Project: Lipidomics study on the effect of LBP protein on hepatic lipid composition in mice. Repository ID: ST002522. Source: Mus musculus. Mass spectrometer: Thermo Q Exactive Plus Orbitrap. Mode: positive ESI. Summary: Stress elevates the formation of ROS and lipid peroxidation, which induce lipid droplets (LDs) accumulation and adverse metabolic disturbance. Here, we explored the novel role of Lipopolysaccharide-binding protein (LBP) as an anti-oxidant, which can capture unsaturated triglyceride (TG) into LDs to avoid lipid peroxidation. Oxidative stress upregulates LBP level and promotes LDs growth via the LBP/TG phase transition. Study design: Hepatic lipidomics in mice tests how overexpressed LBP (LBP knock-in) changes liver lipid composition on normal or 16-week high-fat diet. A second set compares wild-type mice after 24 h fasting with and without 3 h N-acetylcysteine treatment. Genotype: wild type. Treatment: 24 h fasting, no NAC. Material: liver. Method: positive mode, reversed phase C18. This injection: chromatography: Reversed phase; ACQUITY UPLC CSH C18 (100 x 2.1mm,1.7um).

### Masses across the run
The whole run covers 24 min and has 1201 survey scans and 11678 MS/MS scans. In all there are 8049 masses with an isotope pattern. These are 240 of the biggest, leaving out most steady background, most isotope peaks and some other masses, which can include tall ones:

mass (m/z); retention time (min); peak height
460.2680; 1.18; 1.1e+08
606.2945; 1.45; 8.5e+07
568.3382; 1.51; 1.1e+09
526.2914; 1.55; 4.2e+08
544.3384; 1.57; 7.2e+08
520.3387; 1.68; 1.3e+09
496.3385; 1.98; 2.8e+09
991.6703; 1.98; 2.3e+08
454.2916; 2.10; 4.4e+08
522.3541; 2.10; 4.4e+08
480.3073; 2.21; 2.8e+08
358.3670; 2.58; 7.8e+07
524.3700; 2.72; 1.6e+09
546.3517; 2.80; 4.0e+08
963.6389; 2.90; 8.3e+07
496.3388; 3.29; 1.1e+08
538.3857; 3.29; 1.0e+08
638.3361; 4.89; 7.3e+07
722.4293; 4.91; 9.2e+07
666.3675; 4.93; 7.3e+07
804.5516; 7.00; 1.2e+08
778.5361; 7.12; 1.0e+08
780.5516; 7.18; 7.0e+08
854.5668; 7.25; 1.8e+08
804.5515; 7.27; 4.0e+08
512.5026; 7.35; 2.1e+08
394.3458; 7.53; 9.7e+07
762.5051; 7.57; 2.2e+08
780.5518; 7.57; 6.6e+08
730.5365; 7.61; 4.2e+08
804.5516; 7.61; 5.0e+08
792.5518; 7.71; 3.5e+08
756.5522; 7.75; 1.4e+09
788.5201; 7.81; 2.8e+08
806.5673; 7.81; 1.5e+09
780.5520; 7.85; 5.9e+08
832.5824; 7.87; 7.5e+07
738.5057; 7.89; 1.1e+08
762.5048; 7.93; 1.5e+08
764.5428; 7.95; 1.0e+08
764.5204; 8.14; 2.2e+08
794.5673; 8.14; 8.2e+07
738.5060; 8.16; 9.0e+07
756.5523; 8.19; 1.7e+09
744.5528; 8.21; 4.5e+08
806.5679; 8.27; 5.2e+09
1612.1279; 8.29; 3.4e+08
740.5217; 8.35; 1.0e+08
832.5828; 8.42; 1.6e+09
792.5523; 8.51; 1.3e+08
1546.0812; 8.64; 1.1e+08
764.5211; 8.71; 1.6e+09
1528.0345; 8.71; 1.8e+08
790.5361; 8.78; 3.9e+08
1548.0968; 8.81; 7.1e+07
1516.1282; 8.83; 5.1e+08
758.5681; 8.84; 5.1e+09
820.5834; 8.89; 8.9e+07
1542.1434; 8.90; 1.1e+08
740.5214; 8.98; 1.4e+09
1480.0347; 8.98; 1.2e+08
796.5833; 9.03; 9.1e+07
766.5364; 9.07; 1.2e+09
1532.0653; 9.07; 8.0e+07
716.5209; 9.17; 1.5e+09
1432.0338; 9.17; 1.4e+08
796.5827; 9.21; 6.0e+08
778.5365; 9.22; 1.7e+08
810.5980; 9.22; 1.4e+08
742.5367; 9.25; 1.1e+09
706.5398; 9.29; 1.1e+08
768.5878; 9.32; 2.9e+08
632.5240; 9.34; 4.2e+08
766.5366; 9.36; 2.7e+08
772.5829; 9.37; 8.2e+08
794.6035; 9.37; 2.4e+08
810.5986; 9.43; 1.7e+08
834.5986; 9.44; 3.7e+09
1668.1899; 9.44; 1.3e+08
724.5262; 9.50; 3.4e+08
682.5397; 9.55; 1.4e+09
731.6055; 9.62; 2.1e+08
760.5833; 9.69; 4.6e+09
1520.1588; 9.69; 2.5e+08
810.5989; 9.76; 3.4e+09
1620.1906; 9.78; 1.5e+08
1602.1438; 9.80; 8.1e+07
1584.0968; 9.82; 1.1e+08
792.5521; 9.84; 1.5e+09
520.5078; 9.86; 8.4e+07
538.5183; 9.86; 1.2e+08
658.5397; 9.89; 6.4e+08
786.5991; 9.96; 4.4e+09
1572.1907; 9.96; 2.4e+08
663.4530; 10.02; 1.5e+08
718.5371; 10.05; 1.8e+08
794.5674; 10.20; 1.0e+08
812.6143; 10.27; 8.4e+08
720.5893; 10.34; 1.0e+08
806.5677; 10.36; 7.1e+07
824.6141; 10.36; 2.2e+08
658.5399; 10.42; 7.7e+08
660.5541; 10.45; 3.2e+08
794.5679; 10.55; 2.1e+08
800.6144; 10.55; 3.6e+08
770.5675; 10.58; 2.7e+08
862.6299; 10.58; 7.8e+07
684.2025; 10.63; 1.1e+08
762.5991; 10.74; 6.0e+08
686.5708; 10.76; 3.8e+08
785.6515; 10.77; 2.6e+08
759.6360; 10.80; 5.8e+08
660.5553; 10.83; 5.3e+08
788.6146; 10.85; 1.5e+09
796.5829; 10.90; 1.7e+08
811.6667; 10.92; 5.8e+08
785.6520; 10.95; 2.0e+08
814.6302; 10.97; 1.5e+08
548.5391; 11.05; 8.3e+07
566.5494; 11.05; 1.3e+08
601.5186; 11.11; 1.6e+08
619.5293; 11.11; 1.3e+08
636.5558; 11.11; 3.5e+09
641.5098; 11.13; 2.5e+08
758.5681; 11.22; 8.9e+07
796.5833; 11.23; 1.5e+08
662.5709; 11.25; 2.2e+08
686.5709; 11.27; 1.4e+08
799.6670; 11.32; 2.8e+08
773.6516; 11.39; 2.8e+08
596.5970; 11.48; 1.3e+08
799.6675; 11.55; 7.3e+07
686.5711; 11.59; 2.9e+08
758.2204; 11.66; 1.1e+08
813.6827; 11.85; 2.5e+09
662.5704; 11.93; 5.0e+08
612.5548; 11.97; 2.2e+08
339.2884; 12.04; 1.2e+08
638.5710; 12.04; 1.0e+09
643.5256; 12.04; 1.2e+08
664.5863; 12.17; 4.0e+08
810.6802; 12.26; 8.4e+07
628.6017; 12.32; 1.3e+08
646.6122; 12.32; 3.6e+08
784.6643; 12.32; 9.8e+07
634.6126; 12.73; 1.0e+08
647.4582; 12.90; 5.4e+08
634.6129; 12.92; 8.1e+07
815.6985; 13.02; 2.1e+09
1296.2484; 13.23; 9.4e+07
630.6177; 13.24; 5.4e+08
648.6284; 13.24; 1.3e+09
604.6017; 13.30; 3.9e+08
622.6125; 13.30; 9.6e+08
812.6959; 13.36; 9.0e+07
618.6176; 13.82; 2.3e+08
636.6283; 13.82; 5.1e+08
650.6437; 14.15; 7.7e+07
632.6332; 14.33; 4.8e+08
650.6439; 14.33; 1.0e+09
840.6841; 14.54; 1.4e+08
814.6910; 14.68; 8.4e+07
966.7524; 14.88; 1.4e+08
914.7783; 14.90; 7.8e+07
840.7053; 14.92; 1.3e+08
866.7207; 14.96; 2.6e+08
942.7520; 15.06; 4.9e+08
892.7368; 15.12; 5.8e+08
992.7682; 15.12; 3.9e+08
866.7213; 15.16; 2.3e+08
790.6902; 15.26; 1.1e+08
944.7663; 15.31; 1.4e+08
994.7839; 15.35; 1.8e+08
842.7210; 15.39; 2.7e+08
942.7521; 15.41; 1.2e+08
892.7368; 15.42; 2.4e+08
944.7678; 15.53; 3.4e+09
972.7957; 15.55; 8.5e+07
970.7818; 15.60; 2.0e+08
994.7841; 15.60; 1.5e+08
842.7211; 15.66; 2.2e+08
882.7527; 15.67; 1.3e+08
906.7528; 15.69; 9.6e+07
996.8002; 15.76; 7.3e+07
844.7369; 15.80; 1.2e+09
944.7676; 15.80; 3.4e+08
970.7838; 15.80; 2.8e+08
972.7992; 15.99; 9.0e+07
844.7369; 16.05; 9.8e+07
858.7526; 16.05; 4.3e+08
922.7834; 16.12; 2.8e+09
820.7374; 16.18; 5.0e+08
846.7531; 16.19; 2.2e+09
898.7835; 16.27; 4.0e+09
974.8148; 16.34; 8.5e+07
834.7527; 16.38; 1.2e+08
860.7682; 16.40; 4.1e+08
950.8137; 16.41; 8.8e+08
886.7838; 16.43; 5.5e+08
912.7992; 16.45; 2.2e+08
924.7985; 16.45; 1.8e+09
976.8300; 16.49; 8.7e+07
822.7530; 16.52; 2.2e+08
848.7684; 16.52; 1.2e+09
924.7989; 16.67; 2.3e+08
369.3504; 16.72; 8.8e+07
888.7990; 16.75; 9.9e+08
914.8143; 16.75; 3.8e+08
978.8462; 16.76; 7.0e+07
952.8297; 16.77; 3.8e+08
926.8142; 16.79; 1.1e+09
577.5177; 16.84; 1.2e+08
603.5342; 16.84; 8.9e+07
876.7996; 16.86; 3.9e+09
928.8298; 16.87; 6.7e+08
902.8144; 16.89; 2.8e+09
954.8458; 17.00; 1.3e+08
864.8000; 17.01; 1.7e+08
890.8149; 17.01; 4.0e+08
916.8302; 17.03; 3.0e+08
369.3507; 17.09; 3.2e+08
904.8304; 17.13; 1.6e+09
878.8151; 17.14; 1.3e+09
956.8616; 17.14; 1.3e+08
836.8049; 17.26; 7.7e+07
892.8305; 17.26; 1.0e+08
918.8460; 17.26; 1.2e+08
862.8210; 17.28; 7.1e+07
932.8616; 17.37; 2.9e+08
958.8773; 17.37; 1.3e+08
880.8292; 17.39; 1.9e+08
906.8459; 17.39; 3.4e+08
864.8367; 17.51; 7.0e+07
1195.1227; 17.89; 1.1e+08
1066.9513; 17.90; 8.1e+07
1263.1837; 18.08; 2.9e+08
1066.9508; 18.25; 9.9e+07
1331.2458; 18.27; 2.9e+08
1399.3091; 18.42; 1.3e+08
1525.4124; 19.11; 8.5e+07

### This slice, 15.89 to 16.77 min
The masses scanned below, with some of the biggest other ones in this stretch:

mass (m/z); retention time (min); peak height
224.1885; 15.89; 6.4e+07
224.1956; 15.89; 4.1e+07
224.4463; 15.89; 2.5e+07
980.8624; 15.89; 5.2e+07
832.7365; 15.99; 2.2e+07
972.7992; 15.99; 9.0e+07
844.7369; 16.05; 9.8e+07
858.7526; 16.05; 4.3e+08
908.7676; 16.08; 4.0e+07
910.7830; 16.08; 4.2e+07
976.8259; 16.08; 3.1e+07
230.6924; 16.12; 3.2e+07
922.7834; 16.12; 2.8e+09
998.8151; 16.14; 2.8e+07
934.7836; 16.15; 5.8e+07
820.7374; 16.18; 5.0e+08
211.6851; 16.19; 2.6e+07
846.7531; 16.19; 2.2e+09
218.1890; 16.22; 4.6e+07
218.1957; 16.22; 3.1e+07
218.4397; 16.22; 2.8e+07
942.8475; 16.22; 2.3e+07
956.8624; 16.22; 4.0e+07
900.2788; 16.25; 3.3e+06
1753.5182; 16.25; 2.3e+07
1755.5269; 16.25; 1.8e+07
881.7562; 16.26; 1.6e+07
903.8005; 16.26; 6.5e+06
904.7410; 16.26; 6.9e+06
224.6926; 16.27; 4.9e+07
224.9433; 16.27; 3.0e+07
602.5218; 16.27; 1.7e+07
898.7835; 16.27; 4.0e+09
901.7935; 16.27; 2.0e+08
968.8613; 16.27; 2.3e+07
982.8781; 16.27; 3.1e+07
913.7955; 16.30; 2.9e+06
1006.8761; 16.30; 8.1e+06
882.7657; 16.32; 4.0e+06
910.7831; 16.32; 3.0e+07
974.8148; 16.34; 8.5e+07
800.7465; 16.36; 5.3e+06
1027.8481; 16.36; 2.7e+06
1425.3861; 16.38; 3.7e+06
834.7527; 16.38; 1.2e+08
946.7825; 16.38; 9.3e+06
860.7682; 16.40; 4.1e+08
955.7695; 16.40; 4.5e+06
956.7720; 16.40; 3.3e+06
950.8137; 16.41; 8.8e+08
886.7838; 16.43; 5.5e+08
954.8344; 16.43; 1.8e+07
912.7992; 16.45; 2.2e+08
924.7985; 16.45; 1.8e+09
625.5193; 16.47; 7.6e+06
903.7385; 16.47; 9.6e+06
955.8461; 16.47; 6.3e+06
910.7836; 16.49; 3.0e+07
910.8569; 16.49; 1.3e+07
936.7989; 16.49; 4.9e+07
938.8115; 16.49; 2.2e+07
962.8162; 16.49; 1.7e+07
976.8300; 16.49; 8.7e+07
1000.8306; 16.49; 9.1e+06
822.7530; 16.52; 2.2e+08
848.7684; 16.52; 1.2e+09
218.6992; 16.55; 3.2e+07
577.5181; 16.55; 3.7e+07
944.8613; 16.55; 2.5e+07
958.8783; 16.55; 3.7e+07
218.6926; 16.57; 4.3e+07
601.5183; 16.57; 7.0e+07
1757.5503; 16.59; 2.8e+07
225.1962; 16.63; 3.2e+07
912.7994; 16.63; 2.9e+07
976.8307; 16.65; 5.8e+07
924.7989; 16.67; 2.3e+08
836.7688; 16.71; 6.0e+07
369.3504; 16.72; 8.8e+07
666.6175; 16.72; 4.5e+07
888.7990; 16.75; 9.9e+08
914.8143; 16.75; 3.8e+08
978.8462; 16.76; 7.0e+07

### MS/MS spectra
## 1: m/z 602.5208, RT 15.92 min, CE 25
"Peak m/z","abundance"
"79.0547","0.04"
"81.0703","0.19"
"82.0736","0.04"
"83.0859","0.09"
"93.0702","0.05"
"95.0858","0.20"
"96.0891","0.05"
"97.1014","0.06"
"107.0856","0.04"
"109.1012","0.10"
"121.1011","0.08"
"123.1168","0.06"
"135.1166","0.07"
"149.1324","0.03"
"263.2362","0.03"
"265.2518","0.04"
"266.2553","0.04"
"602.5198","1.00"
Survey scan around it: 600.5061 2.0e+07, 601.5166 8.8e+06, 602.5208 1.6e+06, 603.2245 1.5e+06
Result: By mass alone: 149.1324 C11H17+, 135.1166 C10H15+, 123.1168 C9H15+, 121.1011 C9H13+, 109.1012 C8H13+, 107.0856 C8H11+, 97.1014 C7H13+, 95.0858 C7H11+, 93.0702 C7H9+, 83.0859 C6H11+, 81.0703 C6H9+, 79.0547 C6H7+.

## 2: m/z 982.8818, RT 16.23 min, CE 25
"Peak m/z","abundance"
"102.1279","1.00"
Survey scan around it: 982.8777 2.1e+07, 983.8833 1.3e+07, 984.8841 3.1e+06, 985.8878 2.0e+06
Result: Ion formula probably C63H116NO6+. A better scan would help confirm this.

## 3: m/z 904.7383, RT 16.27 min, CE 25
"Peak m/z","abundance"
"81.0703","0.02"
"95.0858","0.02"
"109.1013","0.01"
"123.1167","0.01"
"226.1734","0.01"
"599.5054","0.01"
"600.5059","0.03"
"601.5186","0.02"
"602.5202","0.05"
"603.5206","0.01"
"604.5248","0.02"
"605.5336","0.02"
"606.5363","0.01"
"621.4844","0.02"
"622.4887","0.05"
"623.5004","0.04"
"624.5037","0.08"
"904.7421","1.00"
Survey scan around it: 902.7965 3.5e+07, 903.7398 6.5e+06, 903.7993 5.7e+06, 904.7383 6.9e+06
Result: Ion formula probably C57H100NaO6+. What was isolated is the M+1 isotope of that ion.

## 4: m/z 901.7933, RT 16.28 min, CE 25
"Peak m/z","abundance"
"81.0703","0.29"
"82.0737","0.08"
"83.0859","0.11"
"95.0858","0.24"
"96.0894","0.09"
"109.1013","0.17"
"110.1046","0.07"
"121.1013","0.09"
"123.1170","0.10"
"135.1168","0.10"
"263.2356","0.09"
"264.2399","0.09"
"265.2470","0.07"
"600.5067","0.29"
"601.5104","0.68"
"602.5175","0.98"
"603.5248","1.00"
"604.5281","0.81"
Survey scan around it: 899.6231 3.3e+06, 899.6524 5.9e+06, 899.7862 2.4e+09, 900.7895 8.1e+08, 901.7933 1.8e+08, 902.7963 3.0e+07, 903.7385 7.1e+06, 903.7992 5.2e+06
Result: The ion is C56H105N2O6+. This ion alone may not settle the call.
Fragment ions:
603.5248 = C38H69NO4+•
602.5175 = C38H68NO4+
601.5104 = C38H67NO4+•
135.1168 = C10H15+
123.1170 = C9H15+
121.1013 = C9H13+
109.1013 = C8H13+
95.0858 = C7H11+
83.0859 = C6H11+
81.0703 = C6H9+

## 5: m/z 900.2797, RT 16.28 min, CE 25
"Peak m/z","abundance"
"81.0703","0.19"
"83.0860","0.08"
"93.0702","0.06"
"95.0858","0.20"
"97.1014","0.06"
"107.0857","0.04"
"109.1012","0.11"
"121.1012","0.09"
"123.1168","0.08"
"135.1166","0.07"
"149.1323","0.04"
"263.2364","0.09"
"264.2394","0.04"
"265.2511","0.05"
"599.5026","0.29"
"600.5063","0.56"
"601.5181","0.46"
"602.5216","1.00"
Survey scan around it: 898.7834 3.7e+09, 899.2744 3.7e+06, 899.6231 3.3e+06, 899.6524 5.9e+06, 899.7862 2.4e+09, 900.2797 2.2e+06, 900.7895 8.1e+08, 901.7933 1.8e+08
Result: By mass alone: 135.1166 C10H15+, 123.1168 C9H15+, 121.1012 C9H13+, 109.1012 C8H13+, 97.1014 C7H13+, 95.0858 C7H11+, 93.0702 C7H9+, 83.0860 C6H11+, 81.0703 C6H9+. The spectrum may be mixed.

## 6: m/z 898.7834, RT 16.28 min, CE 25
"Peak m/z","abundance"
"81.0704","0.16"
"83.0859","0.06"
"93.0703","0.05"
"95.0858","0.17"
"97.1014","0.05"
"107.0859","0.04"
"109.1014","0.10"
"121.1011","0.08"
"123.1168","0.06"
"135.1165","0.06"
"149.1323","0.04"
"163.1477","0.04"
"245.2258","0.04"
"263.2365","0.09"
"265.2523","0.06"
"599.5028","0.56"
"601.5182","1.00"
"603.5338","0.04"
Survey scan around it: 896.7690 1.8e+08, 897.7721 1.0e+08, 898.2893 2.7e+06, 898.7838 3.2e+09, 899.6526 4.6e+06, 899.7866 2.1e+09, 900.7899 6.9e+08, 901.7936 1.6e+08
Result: triacylglycerol; TG 54:5; C57H100O6; [M+NH4]+.
Fragment ions:
603.5338 = C39H71O4+
601.5182 = C39H69O4+
599.5028 = C39H67O4+
265.2523 = C18H33O+
263.2365 = C18H31O+
149.1323 = C11H17+
135.1165 = C10H15+
123.1168 = C9H15+
121.1011 = C9H13+
109.1014 = C8H13+
97.1014 = C7H13+
95.0858 = C7H11+
93.0703 = C7H9+
83.0859 = C6H11+
81.0704 = C6H9+

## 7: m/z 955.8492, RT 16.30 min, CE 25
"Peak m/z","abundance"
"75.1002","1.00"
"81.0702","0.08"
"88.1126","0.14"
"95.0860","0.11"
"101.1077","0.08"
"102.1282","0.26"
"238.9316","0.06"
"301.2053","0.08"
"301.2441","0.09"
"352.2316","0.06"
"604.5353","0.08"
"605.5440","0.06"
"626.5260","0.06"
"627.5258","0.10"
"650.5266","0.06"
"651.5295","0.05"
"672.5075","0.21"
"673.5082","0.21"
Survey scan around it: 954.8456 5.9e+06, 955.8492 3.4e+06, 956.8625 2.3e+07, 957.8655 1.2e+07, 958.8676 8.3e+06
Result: Ion formula probably C61H112NO6+. What was isolated is the M+1 isotope of that ion.

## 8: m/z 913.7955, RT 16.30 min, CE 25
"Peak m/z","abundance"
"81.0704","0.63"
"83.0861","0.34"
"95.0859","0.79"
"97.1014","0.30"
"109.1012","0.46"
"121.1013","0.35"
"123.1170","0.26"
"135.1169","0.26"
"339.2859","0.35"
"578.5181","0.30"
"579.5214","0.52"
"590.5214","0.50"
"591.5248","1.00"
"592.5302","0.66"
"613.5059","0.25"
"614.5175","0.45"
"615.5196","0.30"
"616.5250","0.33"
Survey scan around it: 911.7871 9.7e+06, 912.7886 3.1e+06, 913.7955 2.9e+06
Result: The ion is C57H105N2O6+. This ion alone may not settle the call.
Fragment ions:
614.5175 = C39H68NO4+
613.5059 = C39H67NO4+•
592.5302 = C37H70NO4+
591.5248 = C37H69NO4+•
135.1169 = C10H15+
123.1170 = C9H15+
121.1013 = C9H13+
109.1012 = C8H13+
97.1014 = C7H13+
95.0859 = C7H11+
83.0861 = C6H11+
81.0704 = C6H9+

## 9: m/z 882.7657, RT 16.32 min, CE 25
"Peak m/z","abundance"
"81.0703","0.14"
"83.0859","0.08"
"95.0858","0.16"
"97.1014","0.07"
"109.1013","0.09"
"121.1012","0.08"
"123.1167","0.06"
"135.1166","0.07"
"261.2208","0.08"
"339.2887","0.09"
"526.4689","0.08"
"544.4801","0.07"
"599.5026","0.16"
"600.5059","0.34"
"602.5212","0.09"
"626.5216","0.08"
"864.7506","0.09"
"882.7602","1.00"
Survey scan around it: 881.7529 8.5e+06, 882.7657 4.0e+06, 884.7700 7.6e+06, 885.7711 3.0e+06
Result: The ion is C57H101O6+. Likely class: Glycerolipids. What was isolated is the M+1 isotope of that ion.

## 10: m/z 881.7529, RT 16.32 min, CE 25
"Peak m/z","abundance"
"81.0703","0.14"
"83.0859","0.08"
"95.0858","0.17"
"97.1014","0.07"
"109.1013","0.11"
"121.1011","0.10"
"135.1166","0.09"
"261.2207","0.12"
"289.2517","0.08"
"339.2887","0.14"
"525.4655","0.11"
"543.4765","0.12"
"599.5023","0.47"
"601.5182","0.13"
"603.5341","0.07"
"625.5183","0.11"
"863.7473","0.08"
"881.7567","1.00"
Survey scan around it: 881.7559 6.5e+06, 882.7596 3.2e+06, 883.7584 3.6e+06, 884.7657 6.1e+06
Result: Comes out with scan 6, and the two masses fit one molecule, C57H100O6, as [M+NH4]+ there and [M+H]+ here. That would make the ion C57H101O6+.
Fragment ions:
881.7567 = C57H101O6+ precursor
863.7473 = C57H99O5+
625.5183 = C41H69O4+
603.5341 = C39H71O4+
601.5182 = C39H69O4+
599.5023 = C39H67O4+
543.4765 = C36H63O3+
525.4655 = C36H61O2+
339.2887 = C21H39O3+
261.2207 = C18H29O+
135.1166 = C10H15+
121.1011 = C9H13+
109.1013 = C8H13+
97.1014 = C7H13+
95.0858 = C7H11+
83.0859 = C6H11+
81.0703 = C6H9+

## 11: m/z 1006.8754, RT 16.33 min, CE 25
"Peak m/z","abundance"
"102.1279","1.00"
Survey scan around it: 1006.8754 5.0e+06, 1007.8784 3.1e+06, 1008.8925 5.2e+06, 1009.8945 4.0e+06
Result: Ion formula probably C65H116NO6+. A better scan would help confirm this.
Fragment ions:
102.1279 = C6H16N+

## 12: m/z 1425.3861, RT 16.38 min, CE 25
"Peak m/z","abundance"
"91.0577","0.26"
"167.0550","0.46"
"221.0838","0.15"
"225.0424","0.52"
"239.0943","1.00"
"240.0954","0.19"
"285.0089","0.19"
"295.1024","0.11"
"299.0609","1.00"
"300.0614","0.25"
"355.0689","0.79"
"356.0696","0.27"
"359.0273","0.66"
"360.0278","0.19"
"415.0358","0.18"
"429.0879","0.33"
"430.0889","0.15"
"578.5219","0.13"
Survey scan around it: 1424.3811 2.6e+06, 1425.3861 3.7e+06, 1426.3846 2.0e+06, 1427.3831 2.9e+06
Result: Likely siloxane background ion.

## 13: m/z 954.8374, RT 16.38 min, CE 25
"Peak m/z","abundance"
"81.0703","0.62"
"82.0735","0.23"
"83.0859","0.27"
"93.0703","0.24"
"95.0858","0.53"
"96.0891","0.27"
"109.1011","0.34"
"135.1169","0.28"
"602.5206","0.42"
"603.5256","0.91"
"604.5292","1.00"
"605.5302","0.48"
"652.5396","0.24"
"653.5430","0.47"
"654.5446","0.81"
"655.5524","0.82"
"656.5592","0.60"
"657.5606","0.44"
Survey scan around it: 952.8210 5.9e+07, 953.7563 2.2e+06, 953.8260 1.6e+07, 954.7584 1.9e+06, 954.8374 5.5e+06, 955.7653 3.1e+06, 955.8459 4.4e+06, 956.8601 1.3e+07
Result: By mass alone: 135.1169 C10H15+, 109.1011 C8H13+, 95.0858 C7H11+, 93.0703 C7H9+, 83.0859 C6H11+, 81.0703 C6H9+.

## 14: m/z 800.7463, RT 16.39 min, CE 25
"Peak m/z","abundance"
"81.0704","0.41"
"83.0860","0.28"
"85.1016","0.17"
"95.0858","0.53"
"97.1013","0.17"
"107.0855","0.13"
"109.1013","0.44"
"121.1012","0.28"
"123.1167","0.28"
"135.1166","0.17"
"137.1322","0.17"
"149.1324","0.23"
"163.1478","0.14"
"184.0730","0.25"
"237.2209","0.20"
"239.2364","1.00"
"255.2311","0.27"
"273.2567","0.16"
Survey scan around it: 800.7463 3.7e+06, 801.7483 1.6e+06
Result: By mass alone: 163.1478 C12H19+, 149.1324 C11H17+, 137.1322 C10H17+, 135.1166 C10H15+, 123.1167 C9H15+, 121.1012 C9H13+, 109.1013 C8H13+, 107.0855 C8H11+, 97.1013 C7H13+, 95.0858 C7H11+, 85.1016 C6H13+, 83.0860 C6H11+, 81.0704 C6H9+.

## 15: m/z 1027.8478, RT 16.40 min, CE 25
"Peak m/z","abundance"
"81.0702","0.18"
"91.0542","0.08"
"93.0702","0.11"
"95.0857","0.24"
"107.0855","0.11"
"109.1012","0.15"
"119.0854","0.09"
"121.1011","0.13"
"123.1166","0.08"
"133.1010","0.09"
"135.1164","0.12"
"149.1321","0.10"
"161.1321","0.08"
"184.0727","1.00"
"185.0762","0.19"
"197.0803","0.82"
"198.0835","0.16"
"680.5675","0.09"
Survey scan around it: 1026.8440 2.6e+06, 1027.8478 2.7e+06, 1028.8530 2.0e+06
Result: By mass alone: 161.1321 C12H17+, 149.1321 C11H17+, 135.1164 C10H15+, 133.1010 C10H13+, 123.1166 C9H15+, 121.1011 C9H13+, 119.0854 C9H11+, 109.1012 C8H13+, 107.0855 C8H11+, 95.0857 C7H11+, 93.0702 C7H9+, 91.0542 C7H7+, 81.0702 C6H9+.

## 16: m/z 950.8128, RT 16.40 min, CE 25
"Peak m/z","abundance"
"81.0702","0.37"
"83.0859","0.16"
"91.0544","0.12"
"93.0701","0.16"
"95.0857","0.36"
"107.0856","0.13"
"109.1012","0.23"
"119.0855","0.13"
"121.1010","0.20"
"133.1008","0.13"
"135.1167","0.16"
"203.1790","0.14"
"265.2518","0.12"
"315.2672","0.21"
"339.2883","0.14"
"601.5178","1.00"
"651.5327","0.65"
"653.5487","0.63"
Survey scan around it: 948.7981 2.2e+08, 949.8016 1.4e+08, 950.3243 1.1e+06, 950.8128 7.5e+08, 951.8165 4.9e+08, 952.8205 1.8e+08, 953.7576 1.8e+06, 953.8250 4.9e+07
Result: Level 3: TG 58:7 | C61H104O6 | [M+NH4]+.
Fragment ions:
653.5487 = C43H73O4+
601.5178 = C39H69O4+
203.1790 = C15H23+
135.1167 = C10H15+
133.1008 = C10H13+
121.1010 = C9H13+
119.0855 = C9H11+
109.1012 = C8H13+
107.0856 = C8H11+
95.0857 = C7H11+
93.0701 = C7H9+
91.0544 = C7H7+
83.0859 = C6H11+
81.0702 = C6H9+

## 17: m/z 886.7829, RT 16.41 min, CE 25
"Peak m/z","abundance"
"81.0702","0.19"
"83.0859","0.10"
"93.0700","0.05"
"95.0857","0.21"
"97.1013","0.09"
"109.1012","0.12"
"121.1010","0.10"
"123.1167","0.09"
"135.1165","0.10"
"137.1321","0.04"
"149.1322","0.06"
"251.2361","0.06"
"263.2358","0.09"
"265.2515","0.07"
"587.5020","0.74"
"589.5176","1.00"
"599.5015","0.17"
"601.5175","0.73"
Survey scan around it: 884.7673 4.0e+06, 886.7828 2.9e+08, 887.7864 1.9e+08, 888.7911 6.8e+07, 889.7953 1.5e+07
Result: [M+NH4]+ of TG 53:4, C56H100O6 (rule-based lipid annotation).
Fragment ions:
601.5175 = C39H69O4+
589.5176 = C38H69O4+
587.5020 = C38H67O4+
149.1322 = C11H17+
137.1321 = C10H17+
135.1165 = C10H15+
123.1167 = C9H15+
121.1010 = C9H13+
109.1012 = C8H13+
97.1013 = C7H13+
95.0857 = C7H11+
93.0700 = C7H9+
83.0859 = C6H11+
81.0702 = C6H9+

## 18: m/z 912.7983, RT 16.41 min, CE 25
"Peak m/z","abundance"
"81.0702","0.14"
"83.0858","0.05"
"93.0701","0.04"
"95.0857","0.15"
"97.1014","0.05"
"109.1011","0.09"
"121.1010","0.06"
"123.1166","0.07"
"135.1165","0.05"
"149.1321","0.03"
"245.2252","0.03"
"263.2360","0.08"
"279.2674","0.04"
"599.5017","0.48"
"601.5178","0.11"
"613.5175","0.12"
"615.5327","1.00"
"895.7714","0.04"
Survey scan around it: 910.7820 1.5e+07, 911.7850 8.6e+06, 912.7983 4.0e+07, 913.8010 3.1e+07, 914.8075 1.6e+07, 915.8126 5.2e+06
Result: triacylglycerol; TG 55:5; C58H102O6; [M+NH4]+.
Fragment ions:
613.5175 = C40H69O4+
601.5178 = C39H69O4+
599.5017 = C39H67O4+
279.2674 = C19H35O+
135.1165 = C10H15+
123.1166 = C9H15+
121.1010 = C9H13+
109.1011 = C8H13+
97.1014 = C7H13+
95.0857 = C7H11+
83.0858 = C6H11+
81.0702 = C6H9+

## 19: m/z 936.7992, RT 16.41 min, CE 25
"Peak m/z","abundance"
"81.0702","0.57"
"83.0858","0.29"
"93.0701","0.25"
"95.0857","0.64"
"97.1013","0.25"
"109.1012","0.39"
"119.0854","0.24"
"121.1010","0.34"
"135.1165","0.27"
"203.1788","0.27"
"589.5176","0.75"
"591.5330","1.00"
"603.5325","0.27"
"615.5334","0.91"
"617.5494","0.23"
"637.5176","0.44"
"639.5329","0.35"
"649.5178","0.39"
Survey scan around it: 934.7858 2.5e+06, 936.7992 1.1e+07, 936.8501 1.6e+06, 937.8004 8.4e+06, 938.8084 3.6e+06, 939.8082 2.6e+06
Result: Lipid: TG 57:7 (C60H102O6, [M+NH4]+).
Fragment ions:
649.5178 = C43H69O4+
639.5329 = C42H71O4+
637.5176 = C42H69O4+
617.5494 = C40H73O4+
615.5334 = C40H71O4+
591.5330 = C38H71O4+
589.5176 = C38H69O4+
203.1788 = C15H23+
135.1165 = C10H15+
121.1010 = C9H13+
119.0854 = C9H11+
109.1012 = C8H13+
97.1013 = C7H13+
95.0857 = C7H11+
93.0701 = C7H9+
83.0858 = C6H11+
81.0702 = C6H9+

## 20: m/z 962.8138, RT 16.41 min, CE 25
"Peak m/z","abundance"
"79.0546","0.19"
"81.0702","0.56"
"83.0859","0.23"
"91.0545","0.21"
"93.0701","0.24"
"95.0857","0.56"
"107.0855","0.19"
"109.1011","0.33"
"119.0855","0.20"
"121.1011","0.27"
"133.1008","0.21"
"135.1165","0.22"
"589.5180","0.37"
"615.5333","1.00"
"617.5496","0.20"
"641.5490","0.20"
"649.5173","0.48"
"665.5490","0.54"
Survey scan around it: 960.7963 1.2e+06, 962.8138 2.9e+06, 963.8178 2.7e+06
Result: Level 3: TG 59:8 | C62H104O6 | [M+NH4]+.
Fragment ions:
665.5490 = C44H73O4+
649.5173 = C43H69O4+
641.5490 = C42H73O4+
617.5496 = C40H73O4+
615.5333 = C40H71O4+
589.5180 = C38H69O4+
135.1165 = C10H15+
133.1008 = C10H13+
121.1011 = C9H13+
119.0855 = C9H11+
109.1011 = C8H13+
107.0855 = C8H11+
95.0857 = C7H11+
93.0701 = C7H9+
91.0545 = C7H7+
83.0859 = C6H11+
81.0702 = C6H9+
79.0546 = C6H7+

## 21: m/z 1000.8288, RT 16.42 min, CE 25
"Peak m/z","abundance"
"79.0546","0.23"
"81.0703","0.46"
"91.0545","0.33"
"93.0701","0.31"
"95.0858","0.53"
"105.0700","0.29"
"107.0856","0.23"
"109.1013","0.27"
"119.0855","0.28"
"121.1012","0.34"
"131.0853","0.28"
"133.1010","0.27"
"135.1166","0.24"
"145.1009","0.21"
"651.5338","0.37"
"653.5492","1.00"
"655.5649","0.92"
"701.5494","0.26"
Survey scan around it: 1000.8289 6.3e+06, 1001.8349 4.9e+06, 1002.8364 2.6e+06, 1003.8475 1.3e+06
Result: Ion formula probably C65H110NO6+.
Fragment ions:
701.5494 = C47H73O4+
655.5649 = C43H75O4+
653.5492 = C43H73O4+
651.5338 = C43H71O4+
145.1009 = C11H13+
135.1166 = C10H15+
133.1010 = C10H13+
131.0853 = C10H11+
121.1012 = C9H13+
119.0855 = C9H11+
109.1013 = C8H13+
107.0856 = C8H11+
105.0700 = C8H9+
95.0858 = C7H11+
93.0701 = C7H9+
91.0545 = C7H7+
81.0703 = C6H9+
79.0546 = C6H7+

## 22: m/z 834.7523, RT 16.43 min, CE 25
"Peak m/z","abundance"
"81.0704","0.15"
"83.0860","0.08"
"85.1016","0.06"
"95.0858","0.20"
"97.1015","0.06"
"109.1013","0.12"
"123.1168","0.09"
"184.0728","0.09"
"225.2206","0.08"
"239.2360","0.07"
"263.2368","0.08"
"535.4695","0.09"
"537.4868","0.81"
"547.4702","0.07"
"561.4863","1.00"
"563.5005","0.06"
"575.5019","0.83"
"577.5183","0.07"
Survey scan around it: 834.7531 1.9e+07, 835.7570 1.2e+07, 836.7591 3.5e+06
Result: Lipid: TG 49:2 (C52H96O6, [M+NH4]+).
Fragment ions:
577.5183 = C37H69O4+
575.5019 = C37H67O4+
561.4863 = C36H65O4+
537.4868 = C34H65O4+
263.2368 = C18H31O+
123.1168 = C9H15+
109.1013 = C8H13+
97.1015 = C7H13+
95.0858 = C7H11+
85.1016 = C6H13+
83.0860 = C6H11+
81.0704 = C6H9+

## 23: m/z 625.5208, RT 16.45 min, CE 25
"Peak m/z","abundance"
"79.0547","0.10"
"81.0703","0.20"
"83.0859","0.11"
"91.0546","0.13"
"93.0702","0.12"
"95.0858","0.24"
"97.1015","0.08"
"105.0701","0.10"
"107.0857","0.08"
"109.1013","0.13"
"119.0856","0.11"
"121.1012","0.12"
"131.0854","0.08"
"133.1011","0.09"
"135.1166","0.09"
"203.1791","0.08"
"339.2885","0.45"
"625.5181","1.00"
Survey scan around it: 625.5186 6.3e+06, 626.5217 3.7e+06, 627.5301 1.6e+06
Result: Likely formula C41H70O5 ([M+H-H2O]+, ion C41H69O4+). Likely class: Glycerolipids.
Fragment ions:
625.5181 = C41H69O4+ precursor
339.2885 = C21H39O3+
203.1791 = C15H23+
135.1166 = C10H15+
133.1011 = C10H13+
131.0854 = C10H11+
121.1012 = C9H13+
119.0856 = C9H11+
109.1013 = C8H13+
107.0857 = C8H11+
105.0701 = C8H9+
97.1015 = C7H13+
95.0858 = C7H11+
93.0702 = C7H9+
91.0546 = C7H7+
83.0859 = C6H11+
81.0703 = C6H9+
79.0547 = C6H7+

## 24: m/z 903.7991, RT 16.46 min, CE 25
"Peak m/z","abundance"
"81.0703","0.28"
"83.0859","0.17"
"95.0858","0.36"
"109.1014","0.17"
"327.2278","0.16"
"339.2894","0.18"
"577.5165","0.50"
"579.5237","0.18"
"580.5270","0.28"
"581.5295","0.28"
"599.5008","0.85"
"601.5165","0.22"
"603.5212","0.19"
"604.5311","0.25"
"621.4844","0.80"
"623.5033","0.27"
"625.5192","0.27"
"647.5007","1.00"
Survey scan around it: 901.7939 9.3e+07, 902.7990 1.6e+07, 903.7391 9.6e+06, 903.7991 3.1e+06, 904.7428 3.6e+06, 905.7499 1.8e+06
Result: By mass alone: 109.1014 C8H13+, 95.0858 C7H11+, 83.0859 C6H11+, 81.0703 C6H9+. The spectrum may be mixed.

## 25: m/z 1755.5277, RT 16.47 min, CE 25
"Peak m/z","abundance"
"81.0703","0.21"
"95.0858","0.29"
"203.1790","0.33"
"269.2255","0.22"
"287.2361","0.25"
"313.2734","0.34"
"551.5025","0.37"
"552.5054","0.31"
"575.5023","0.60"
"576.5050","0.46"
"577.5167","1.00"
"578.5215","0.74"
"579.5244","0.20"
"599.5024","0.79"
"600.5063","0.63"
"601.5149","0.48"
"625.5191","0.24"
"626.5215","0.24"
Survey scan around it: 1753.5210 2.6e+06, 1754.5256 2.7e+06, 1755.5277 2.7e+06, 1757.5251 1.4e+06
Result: The ion is C112H204NO12+. This ion alone may not settle the call. Some main peaks are unassigned, so the spectrum may be mixed.

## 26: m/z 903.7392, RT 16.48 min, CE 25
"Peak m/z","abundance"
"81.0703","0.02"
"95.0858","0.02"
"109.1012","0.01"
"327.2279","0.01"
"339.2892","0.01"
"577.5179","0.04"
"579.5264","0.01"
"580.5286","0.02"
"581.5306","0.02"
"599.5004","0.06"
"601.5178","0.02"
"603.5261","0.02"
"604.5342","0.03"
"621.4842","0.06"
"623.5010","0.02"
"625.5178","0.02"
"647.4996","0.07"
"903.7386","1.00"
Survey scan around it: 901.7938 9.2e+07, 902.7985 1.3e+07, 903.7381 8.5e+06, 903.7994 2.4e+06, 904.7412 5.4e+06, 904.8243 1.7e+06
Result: Likely formula C57H100O6 ([M+Na]+, ion C57H100NaO6+). Likely class: Glycerolipids.
Fragment ions:
903.7386 = C57H100NaO6+ precursor
647.4996 = C41H68NaO4+
623.5010 = C39H68NaO4+
621.4842 = C39H66NaO4+
599.5004 = C37H68NaO4+
339.2892 = C21H39O3+
109.1012 = C8H13+
95.0858 = C7H11+
81.0703 = C6H9+

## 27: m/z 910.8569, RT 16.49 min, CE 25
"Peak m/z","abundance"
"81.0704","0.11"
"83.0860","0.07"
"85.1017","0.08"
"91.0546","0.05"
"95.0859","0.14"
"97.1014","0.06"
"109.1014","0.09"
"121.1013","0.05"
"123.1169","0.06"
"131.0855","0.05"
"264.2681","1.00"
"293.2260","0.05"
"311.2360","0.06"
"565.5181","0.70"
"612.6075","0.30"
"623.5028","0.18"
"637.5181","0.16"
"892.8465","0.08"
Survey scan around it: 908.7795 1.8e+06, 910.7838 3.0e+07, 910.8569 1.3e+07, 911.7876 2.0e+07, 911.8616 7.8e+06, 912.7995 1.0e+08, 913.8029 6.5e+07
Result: By mass alone: 123.1169 C9H15+, 109.1014 C8H13+, 97.1014 C7H13+, 95.0859 C7H11+, 91.0546 C7H7+, 85.1017 C6H13+, 83.0860 C6H11+, 81.0704 C6H9+. The spectrum may be mixed.

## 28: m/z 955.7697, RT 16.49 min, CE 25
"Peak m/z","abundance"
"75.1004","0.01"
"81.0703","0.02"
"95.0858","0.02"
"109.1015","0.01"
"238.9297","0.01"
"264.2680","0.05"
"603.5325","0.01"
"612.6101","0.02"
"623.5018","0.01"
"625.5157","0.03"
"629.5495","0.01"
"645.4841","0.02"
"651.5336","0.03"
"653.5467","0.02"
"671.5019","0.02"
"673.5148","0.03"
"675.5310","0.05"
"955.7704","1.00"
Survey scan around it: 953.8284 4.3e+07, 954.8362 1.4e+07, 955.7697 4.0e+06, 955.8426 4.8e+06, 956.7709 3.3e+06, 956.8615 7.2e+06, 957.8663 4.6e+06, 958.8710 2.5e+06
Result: Elutes with scan 16, and the two masses fit one molecule, C61H104O6, as [M+NH4]+ there and [M+Na]+ here. The ion is then C61H104NaO6+.
Fragment ions:
955.7704 = C61H104NaO6+ precursor
675.5310 = C43H72NaO4+
673.5148 = C43H70NaO4+
671.5019 = C43H68NaO4+
653.5467 = C41H74NaO4+
645.4841 = C41H66NaO4+
625.5157 = C39H70NaO4+
603.5325 = C37H72NaO4+
109.1015 = C8H13+
95.0858 = C7H11+
81.0703 = C6H9+

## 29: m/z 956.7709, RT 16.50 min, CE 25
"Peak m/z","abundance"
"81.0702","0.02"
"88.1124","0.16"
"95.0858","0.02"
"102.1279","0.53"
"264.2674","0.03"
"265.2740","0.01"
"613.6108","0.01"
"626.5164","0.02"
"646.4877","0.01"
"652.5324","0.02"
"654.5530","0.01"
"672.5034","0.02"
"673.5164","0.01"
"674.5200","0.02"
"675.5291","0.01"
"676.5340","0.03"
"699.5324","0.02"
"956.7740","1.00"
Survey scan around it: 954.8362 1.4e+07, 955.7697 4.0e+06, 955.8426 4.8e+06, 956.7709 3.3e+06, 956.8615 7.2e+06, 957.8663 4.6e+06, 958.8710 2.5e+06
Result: By mass alone: 102.1279 C6H16N+, 88.1124 C5H14N+. The spectrum may be mixed.

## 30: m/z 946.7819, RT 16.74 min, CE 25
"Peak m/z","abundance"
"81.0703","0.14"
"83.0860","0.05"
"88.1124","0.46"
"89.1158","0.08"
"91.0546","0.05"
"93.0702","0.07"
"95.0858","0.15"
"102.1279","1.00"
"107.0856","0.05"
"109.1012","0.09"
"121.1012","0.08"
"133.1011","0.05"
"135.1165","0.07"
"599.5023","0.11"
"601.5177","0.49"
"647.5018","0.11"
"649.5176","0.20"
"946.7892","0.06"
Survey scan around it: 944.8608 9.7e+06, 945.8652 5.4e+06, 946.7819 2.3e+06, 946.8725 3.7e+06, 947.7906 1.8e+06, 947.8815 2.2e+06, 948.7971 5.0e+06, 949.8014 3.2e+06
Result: The ion is C59H105NNaO6+. This ion alone may not settle the call.
Fragment ions:
946.7892 = C59H105NNaO6+ precursor
647.5018 = C41H68NaO4+
135.1165 = C10H15+
133.1011 = C10H13+
121.1012 = C9H13+
109.1012 = C8H13+
107.0856 = C8H11+
102.1279 = C6H16N+
95.0858 = C7H11+
93.0702 = C7H9+
91.0546 = C7H7+
88.1124 = C5H14N+
83.0860 = C6H11+
81.0703 = C6H9+

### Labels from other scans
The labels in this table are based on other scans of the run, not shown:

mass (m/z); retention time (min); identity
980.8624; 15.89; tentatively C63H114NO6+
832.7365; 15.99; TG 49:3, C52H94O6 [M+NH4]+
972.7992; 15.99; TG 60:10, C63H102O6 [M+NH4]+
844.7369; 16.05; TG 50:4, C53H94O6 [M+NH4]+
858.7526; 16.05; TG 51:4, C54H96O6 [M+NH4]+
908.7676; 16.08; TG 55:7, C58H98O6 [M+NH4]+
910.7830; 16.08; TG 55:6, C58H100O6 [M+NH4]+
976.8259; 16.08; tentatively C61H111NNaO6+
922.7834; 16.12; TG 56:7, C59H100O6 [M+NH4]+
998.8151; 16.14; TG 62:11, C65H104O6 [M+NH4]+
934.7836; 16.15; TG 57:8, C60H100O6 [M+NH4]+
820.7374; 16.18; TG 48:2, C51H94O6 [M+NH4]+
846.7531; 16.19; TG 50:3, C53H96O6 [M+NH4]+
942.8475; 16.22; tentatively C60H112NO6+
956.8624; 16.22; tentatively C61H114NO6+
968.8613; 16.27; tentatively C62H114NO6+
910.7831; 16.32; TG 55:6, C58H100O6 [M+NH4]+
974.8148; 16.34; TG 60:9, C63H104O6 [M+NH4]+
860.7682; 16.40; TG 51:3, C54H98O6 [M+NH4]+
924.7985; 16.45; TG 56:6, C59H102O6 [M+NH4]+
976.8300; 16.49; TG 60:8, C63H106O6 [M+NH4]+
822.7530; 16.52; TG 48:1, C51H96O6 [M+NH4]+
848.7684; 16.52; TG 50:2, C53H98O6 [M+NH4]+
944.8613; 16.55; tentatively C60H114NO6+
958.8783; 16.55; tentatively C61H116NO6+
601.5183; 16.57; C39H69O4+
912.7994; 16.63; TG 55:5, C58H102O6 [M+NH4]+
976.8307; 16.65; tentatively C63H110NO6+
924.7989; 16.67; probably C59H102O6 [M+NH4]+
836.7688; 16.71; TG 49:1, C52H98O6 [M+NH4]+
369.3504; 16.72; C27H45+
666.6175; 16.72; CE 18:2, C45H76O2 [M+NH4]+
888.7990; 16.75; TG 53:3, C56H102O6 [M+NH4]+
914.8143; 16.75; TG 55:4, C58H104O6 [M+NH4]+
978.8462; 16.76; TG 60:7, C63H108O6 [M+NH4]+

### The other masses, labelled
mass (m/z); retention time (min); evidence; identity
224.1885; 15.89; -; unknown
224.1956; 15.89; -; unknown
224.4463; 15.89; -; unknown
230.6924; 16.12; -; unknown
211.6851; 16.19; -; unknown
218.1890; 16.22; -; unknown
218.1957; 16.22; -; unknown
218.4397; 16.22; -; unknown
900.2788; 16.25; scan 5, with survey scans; probably an isotope peak of 899.2703
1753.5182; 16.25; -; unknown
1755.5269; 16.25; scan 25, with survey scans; probably an isotope peak of 1753.5182, and not the ion that its scan alone suggests
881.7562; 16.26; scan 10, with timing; probably [M+H]+ of the molecule that gives 898.7835 (TG 54:5)
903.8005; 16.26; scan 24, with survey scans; probably an isotope peak of 898.7835
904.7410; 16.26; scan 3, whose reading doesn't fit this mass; unknown
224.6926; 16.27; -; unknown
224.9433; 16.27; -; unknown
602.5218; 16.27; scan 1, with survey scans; probably an isotope peak of 601.5187
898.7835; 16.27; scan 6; TG 54:5, C57H100O6 [M+NH4]+
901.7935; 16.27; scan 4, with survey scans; probably an isotope peak of 898.7835, and not the ion that its scan alone suggests
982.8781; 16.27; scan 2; tentatively C63H116NO6+
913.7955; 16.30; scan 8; probably C57H105N2O6+
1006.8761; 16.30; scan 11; tentatively C65H116NO6+
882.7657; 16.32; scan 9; perhaps an isotope peak of C57H101O6+
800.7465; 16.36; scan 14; unknown
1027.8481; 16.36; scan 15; unknown
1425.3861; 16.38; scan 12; probably a siloxane background ion
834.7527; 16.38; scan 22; TG 49:2, C52H96O6 [M+NH4]+
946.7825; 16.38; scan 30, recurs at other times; probably C59H105NNaO6+ (perhaps background, or a peak's tail)
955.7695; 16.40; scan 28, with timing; probably [M+Na]+ of the molecule that gives 950.8137 (TG 58:7)
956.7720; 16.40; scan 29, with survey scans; probably an isotope peak of 955.7695
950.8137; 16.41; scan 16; TG 58:7, C61H104O6 [M+NH4]+
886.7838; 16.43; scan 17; TG 53:4, C56H100O6 [M+NH4]+
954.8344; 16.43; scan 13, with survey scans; probably an isotope peak of 950.8137
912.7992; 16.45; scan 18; TG 55:5, C58H102O6 [M+NH4]+
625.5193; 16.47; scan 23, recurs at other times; probably C41H70O5 [M+H-H2O]+ (perhaps background, or a peak's tail)
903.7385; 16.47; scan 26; probably C57H100O6 [M+Na]+
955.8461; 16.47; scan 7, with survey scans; probably an isotope peak of 950.8137
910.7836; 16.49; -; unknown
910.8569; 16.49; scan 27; unknown
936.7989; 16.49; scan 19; TG 57:7, C60H102O6 [M+NH4]+
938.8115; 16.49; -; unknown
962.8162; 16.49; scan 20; TG 59:8, C62H104O6 [M+NH4]+
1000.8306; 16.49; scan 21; tentatively C65H110NO6+
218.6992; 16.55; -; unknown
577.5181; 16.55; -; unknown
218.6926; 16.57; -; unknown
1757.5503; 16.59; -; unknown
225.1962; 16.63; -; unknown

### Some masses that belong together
- At 16.27 min, 2 masses probably come from one molecule, TG 54:5 (C57H100O6): 898.7835 [M+NH4]+ and 881.7562 [M+H]+.
- At 16.41 min, 2 masses probably come from one molecule, TG 58:7 (C61H104O6): 950.8137 [M+NH4]+ and 955.7695 [M+Na]+.